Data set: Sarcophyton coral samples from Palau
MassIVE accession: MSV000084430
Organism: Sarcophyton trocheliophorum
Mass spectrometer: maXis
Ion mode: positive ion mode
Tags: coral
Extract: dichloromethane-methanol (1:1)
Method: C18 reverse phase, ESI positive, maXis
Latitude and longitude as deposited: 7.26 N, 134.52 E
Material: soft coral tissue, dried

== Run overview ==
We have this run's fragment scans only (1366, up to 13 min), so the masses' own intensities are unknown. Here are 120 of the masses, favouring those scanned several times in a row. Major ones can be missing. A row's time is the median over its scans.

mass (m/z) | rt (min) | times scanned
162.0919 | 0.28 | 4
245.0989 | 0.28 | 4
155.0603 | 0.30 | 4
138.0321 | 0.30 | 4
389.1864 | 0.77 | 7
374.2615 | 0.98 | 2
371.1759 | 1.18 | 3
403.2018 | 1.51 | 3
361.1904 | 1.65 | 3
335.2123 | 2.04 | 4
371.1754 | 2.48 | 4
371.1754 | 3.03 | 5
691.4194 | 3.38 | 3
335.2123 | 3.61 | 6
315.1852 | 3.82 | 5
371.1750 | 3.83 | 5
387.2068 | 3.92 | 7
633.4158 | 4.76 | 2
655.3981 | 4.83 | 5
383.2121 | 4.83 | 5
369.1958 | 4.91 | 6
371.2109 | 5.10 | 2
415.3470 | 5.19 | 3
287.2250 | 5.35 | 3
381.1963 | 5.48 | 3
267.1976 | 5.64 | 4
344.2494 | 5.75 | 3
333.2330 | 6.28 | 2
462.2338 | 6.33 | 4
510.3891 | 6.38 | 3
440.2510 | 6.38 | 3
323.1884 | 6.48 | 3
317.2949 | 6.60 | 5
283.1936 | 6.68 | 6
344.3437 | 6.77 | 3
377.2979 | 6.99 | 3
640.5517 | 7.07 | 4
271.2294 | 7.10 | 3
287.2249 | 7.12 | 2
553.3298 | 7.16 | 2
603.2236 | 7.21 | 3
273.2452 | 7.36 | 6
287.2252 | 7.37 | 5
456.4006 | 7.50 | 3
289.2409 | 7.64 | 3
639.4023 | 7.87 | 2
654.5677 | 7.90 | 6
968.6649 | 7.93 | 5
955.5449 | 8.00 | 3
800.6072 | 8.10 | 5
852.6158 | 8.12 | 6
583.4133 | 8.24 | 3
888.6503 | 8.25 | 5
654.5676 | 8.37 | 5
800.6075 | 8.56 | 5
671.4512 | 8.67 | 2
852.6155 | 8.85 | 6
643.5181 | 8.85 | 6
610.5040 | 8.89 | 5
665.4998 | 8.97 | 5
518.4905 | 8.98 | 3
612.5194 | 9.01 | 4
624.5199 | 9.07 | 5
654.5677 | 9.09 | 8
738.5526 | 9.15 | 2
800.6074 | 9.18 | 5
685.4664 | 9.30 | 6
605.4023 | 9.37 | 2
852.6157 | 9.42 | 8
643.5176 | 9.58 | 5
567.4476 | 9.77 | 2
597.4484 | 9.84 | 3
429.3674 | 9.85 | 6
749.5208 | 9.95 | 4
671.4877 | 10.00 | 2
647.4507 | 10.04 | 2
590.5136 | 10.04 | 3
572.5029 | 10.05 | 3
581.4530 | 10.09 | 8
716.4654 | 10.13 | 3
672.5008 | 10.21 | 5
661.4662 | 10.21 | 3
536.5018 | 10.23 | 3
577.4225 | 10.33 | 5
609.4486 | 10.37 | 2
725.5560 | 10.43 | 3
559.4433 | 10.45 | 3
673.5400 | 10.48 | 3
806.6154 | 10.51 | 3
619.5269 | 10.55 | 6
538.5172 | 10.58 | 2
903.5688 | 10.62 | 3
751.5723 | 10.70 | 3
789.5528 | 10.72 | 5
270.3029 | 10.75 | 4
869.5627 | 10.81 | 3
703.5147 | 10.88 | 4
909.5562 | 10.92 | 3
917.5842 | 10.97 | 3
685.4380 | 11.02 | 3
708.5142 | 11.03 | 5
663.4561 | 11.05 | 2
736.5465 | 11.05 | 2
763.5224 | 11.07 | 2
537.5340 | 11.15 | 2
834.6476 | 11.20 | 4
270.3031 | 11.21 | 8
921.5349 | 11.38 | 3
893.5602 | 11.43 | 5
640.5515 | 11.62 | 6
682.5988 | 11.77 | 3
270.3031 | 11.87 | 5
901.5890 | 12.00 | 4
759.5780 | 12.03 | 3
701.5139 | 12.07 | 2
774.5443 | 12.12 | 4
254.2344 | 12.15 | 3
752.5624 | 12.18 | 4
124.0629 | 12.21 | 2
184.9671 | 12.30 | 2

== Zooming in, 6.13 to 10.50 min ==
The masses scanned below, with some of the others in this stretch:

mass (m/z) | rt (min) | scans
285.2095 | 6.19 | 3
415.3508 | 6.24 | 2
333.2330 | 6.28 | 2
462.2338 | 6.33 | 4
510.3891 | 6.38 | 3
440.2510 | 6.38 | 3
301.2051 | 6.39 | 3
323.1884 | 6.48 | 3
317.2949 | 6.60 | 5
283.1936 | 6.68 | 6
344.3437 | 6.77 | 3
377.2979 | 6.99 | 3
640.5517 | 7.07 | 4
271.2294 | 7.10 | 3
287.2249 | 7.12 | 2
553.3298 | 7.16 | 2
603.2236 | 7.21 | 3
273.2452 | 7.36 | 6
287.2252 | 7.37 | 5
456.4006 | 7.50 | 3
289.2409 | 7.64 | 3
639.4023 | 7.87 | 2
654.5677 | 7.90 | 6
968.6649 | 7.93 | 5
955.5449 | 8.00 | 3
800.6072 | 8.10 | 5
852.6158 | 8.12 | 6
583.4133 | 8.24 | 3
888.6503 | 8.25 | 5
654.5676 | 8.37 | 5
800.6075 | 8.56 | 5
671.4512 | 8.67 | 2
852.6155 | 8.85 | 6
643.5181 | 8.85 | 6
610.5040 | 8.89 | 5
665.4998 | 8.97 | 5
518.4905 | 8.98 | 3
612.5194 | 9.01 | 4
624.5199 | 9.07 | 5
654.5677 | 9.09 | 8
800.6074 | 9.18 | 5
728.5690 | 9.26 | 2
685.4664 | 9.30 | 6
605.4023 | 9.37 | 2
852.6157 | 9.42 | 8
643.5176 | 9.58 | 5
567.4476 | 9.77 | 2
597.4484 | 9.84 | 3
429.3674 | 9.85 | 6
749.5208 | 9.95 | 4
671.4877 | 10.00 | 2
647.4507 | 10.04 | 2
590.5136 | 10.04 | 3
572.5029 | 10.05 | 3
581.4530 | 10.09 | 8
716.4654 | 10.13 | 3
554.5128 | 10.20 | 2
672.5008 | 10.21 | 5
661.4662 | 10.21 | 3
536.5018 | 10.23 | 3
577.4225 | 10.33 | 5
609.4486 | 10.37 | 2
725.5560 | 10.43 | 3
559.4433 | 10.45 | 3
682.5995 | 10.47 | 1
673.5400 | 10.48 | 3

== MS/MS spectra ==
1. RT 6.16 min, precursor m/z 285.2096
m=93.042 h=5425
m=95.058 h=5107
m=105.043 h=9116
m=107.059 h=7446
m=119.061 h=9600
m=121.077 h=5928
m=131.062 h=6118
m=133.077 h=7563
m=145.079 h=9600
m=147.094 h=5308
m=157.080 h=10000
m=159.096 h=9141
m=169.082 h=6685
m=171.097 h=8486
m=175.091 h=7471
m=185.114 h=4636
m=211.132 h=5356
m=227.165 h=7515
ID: No confident match or formula.

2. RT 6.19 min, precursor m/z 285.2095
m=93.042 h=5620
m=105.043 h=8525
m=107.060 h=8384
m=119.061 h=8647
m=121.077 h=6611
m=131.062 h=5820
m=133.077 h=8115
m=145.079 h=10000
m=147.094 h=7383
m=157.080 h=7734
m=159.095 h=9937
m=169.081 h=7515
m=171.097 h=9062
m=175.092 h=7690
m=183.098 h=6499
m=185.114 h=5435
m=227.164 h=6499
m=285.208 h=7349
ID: Low-mass fragments fit 119.061 C7H7N2+.

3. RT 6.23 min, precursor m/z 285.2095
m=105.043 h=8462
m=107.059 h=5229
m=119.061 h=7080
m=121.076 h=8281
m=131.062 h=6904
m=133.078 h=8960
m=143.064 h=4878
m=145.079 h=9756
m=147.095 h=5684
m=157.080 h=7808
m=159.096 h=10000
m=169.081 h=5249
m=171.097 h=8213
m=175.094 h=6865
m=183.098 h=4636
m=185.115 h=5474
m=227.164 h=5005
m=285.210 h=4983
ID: Low-mass fragments fit 119.061 C7H7N2+.

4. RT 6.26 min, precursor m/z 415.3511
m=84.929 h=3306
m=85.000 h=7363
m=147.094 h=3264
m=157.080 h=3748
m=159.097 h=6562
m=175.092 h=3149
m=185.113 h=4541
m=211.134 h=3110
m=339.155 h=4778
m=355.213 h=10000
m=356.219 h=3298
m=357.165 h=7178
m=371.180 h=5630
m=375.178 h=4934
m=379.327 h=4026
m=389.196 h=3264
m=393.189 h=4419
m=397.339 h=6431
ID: Mass differences fit H2O to 397.339.

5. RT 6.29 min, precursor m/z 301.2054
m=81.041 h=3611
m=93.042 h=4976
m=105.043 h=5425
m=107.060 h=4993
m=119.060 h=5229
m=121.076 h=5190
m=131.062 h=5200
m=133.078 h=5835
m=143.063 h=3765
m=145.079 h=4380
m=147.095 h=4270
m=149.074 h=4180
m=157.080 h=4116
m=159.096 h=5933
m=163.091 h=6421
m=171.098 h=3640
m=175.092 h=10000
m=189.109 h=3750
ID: No confident match or formula.

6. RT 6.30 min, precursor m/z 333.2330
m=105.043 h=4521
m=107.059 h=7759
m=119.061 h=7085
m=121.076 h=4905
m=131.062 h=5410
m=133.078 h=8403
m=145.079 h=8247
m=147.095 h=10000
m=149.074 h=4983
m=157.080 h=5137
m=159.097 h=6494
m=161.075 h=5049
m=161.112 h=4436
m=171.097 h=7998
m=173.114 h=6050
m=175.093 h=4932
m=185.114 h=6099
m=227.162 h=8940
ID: Low-mass fragments fit 121.076 C7H9N2+.

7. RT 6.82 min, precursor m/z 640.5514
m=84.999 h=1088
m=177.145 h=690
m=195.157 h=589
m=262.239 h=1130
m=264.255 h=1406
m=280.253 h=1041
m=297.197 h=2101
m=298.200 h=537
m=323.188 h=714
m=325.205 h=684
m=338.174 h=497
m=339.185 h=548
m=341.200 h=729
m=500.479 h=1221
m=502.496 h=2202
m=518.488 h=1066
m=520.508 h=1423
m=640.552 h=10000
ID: Unassigned.

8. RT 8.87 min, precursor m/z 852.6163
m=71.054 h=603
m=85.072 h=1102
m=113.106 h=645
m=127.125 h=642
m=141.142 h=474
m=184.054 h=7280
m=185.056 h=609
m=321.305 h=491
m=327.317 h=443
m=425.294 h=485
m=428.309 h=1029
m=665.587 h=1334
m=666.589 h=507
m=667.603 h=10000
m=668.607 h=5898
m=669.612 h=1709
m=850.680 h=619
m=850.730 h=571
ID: Ion formula probably C48H87NO9P+.

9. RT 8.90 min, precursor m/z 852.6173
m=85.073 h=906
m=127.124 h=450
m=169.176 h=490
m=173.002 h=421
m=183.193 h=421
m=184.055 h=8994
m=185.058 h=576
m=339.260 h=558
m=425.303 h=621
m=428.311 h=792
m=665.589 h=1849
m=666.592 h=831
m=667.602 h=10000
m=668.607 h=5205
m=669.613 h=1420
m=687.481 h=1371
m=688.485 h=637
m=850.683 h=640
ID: Ion formula probably C48H87NO9P+.

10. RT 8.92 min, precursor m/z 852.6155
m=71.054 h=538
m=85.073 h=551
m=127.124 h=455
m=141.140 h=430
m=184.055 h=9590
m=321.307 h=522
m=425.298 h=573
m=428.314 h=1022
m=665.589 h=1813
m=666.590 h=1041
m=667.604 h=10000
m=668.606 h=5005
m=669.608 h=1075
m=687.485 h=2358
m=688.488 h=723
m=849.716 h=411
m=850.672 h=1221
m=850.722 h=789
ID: Ion formula probably C48H87NO9P+.

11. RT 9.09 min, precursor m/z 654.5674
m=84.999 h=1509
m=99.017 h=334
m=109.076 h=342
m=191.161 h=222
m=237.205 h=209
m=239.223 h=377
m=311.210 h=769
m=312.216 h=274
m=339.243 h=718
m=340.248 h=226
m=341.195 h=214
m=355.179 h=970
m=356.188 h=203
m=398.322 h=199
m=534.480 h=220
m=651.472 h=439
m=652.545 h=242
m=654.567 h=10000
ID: Low-mass fragments fit 109.076 C6H9N2+.

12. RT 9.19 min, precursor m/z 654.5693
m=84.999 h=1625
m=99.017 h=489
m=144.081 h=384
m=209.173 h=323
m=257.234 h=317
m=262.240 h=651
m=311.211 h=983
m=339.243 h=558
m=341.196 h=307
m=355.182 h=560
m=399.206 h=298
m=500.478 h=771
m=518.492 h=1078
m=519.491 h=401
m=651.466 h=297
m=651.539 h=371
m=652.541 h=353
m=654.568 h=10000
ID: Low-mass fragments fit 144.081 C10H10N+.

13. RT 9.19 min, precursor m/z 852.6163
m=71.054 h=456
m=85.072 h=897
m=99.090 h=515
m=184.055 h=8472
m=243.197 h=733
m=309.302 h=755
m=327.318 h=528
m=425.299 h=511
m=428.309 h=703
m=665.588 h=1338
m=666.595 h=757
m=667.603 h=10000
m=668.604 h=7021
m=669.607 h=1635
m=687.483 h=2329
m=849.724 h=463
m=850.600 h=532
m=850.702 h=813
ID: Ion formula probably C48H87NO9P+.
Fragment ions: m/z 667.603 C45H79O3+ loss of C3H8NO6P; m/z 666.595 C41H81NO3P+ loss of C7H6O6; m/z 665.588 C45H77O3+ loss of C3H10NO6P

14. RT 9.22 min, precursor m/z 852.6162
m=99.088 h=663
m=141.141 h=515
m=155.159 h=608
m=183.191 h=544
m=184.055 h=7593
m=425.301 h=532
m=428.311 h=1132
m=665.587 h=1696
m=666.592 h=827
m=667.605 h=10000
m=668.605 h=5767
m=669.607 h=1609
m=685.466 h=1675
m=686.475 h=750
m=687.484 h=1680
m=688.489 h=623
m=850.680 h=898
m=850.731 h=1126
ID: Ion formula probably C48H87NO9P+.

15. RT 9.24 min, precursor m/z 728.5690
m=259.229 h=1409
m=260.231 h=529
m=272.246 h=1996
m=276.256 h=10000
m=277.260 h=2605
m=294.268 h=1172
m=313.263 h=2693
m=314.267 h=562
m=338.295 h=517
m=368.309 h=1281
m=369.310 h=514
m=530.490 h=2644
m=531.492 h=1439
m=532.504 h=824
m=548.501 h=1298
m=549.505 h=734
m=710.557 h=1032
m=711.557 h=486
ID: Ion formula probably C41H78NO9+. This scan alone may not settle the call. Some main peaks are unassigned, so the spectrum may be mixed.

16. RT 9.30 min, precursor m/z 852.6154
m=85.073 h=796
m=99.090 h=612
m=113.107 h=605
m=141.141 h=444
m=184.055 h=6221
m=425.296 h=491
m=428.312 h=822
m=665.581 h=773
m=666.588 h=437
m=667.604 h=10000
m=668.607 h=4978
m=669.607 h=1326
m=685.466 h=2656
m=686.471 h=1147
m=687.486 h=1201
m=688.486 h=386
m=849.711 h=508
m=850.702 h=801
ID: Ion formula probably C48H87NO9P+.

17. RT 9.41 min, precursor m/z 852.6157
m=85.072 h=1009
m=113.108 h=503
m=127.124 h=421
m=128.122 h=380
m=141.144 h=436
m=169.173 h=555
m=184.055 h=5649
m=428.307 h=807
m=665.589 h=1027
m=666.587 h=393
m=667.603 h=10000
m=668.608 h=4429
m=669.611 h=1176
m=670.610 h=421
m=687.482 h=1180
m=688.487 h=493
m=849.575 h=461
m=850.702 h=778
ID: Ion formula probably C48H87NO9P+.
Fragment ions: m/z 667.603 C45H79O3+ loss of C3H8NO6P; m/z 665.589 C45H77O3+ loss of C3H10NO6P

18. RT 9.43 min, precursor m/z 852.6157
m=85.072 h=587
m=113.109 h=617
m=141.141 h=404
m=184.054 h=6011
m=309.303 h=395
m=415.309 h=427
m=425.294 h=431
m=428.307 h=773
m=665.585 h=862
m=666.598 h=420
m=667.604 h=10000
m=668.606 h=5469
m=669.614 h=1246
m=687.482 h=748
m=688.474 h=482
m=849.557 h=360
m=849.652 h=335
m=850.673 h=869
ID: Ion formula probably C48H87NO9P+.

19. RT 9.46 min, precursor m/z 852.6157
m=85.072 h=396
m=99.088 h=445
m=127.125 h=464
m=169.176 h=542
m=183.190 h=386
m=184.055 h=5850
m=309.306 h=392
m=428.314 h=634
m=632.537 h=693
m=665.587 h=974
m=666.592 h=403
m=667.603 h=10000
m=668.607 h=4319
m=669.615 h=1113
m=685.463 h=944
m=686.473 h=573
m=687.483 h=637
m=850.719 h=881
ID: Ion formula probably C48H87NO9P+.

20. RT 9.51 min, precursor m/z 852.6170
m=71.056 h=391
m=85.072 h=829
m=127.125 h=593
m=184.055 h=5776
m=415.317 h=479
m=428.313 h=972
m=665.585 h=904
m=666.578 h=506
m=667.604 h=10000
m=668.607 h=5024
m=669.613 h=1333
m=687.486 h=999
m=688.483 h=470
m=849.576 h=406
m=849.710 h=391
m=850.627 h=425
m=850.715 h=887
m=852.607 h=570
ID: Ion formula probably C48H87NO9P+.

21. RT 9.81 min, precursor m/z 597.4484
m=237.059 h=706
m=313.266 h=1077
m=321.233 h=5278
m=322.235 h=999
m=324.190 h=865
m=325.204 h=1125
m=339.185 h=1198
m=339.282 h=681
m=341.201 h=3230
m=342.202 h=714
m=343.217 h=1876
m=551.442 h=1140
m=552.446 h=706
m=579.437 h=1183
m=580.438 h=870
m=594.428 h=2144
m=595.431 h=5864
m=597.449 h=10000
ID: Mass differences fit H2O to 579.437, CH2O2 to 551.442.

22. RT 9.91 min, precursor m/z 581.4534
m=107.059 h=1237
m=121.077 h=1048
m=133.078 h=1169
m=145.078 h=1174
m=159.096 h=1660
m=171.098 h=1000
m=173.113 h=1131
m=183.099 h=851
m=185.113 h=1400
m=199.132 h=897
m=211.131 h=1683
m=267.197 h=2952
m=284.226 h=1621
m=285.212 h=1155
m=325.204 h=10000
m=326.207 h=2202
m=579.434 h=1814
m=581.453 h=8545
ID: Not annotated.

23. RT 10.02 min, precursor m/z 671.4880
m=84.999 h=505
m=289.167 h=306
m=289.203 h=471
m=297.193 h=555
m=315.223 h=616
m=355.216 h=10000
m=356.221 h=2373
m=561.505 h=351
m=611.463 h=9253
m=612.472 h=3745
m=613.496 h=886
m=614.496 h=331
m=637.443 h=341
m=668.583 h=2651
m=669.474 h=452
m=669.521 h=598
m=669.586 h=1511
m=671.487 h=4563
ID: Ion formula probably C39H68NaO7+.

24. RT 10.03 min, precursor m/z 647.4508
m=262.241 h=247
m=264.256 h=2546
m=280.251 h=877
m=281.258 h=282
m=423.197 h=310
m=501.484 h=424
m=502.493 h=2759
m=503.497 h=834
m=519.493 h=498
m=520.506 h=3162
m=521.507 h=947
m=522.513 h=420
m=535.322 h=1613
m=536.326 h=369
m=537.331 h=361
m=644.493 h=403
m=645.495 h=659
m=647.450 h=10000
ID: Ion formula probably C36H64NaO8+. This scan alone may not settle the call.

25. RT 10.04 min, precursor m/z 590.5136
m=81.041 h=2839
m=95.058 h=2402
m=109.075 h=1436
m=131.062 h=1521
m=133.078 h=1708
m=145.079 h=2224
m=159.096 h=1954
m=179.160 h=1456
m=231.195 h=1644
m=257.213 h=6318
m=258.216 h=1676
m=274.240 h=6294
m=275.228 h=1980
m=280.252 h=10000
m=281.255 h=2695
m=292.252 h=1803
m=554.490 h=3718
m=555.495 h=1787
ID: Mass differences fit 2 H2O to 554.490.

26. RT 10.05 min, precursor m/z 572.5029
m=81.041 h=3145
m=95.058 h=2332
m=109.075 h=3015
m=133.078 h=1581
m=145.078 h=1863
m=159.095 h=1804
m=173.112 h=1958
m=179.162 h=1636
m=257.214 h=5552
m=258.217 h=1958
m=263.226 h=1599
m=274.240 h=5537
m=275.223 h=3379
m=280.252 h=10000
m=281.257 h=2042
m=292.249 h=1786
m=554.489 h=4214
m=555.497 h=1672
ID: Low-mass fragments fit 109.075 C6H9N2+.

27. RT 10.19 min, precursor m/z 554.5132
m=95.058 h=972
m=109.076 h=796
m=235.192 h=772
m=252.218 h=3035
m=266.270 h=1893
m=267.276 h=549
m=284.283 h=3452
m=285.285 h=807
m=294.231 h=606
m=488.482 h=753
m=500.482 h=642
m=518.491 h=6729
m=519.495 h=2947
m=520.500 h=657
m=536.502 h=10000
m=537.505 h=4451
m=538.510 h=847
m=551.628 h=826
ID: Mass differences fit H2O to 536.502, 2 H2O to 518.491. Low-mass fragments fit 109.076 C6H9N2+.

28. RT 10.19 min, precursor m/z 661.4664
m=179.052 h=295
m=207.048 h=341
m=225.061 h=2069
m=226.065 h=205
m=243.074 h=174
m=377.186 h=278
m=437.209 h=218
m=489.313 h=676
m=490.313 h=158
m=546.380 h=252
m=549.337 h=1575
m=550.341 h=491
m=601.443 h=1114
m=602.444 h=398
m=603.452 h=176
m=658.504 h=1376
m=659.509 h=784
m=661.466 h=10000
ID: Ion formula probably C37H66NaO8+.

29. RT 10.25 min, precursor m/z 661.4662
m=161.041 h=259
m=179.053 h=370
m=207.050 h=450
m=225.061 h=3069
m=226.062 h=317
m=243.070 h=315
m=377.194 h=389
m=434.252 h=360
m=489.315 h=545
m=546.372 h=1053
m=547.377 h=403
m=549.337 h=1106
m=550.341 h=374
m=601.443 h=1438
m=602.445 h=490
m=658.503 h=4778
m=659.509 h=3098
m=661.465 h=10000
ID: Ion formula probably C37H66NaO8+.

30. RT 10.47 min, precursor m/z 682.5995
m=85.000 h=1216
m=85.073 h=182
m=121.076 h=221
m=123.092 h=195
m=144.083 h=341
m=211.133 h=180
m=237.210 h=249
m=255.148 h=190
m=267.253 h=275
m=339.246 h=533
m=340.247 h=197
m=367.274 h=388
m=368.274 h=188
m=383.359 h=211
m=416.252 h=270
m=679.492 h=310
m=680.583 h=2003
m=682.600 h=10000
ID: Low-mass fragments fit 123.092 C7H11N2+, 121.076 C7H9N2+.

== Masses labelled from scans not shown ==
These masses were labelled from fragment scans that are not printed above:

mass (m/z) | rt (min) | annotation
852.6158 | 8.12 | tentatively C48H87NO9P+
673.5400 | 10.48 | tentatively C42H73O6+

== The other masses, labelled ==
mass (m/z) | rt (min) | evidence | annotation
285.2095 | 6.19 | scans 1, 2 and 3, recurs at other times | unknown (perhaps background, or a peak's tail)
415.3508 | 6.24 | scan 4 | unknown
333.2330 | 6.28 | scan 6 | unknown
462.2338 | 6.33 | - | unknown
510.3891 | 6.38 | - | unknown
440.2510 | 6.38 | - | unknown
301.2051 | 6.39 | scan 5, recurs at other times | unknown (perhaps background, or a peak's tail)
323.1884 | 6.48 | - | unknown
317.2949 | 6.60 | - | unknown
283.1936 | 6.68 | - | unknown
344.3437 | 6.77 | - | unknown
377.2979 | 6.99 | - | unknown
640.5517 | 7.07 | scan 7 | unknown
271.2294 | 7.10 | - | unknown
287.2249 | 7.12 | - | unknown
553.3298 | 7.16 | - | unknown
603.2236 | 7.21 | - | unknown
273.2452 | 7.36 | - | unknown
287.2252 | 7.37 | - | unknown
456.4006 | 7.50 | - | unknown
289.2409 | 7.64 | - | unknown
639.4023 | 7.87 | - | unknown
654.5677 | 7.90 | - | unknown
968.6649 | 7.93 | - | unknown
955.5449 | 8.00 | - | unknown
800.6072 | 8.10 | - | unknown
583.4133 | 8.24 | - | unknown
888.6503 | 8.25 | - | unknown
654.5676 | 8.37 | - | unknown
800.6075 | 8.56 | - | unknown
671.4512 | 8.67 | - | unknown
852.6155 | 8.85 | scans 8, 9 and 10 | tentatively C48H87NO9P+
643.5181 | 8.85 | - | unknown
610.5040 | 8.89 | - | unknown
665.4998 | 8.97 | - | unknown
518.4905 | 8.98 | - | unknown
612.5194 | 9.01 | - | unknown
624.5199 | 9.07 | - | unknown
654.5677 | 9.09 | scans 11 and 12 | unknown
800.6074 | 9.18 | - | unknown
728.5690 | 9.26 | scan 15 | tentatively C41H78NO9+ (the spectrum may be mixed)
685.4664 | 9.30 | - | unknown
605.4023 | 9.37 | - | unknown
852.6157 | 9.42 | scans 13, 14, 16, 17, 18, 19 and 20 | tentatively C48H87NO9P+
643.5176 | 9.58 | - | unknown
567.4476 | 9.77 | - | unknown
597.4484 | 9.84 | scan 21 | unknown
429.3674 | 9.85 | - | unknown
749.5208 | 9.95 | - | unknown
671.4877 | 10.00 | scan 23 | tentatively C39H68NaO7+
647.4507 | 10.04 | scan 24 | tentatively C36H64NaO8+
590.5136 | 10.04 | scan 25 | unknown
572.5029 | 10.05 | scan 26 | unknown
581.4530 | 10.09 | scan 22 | unknown
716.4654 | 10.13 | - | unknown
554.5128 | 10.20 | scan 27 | unknown
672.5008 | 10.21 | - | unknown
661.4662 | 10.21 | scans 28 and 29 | tentatively C37H66NaO8+
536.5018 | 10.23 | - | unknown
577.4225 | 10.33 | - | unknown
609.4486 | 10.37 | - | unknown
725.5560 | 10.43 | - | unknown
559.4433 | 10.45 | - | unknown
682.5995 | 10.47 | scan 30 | unknown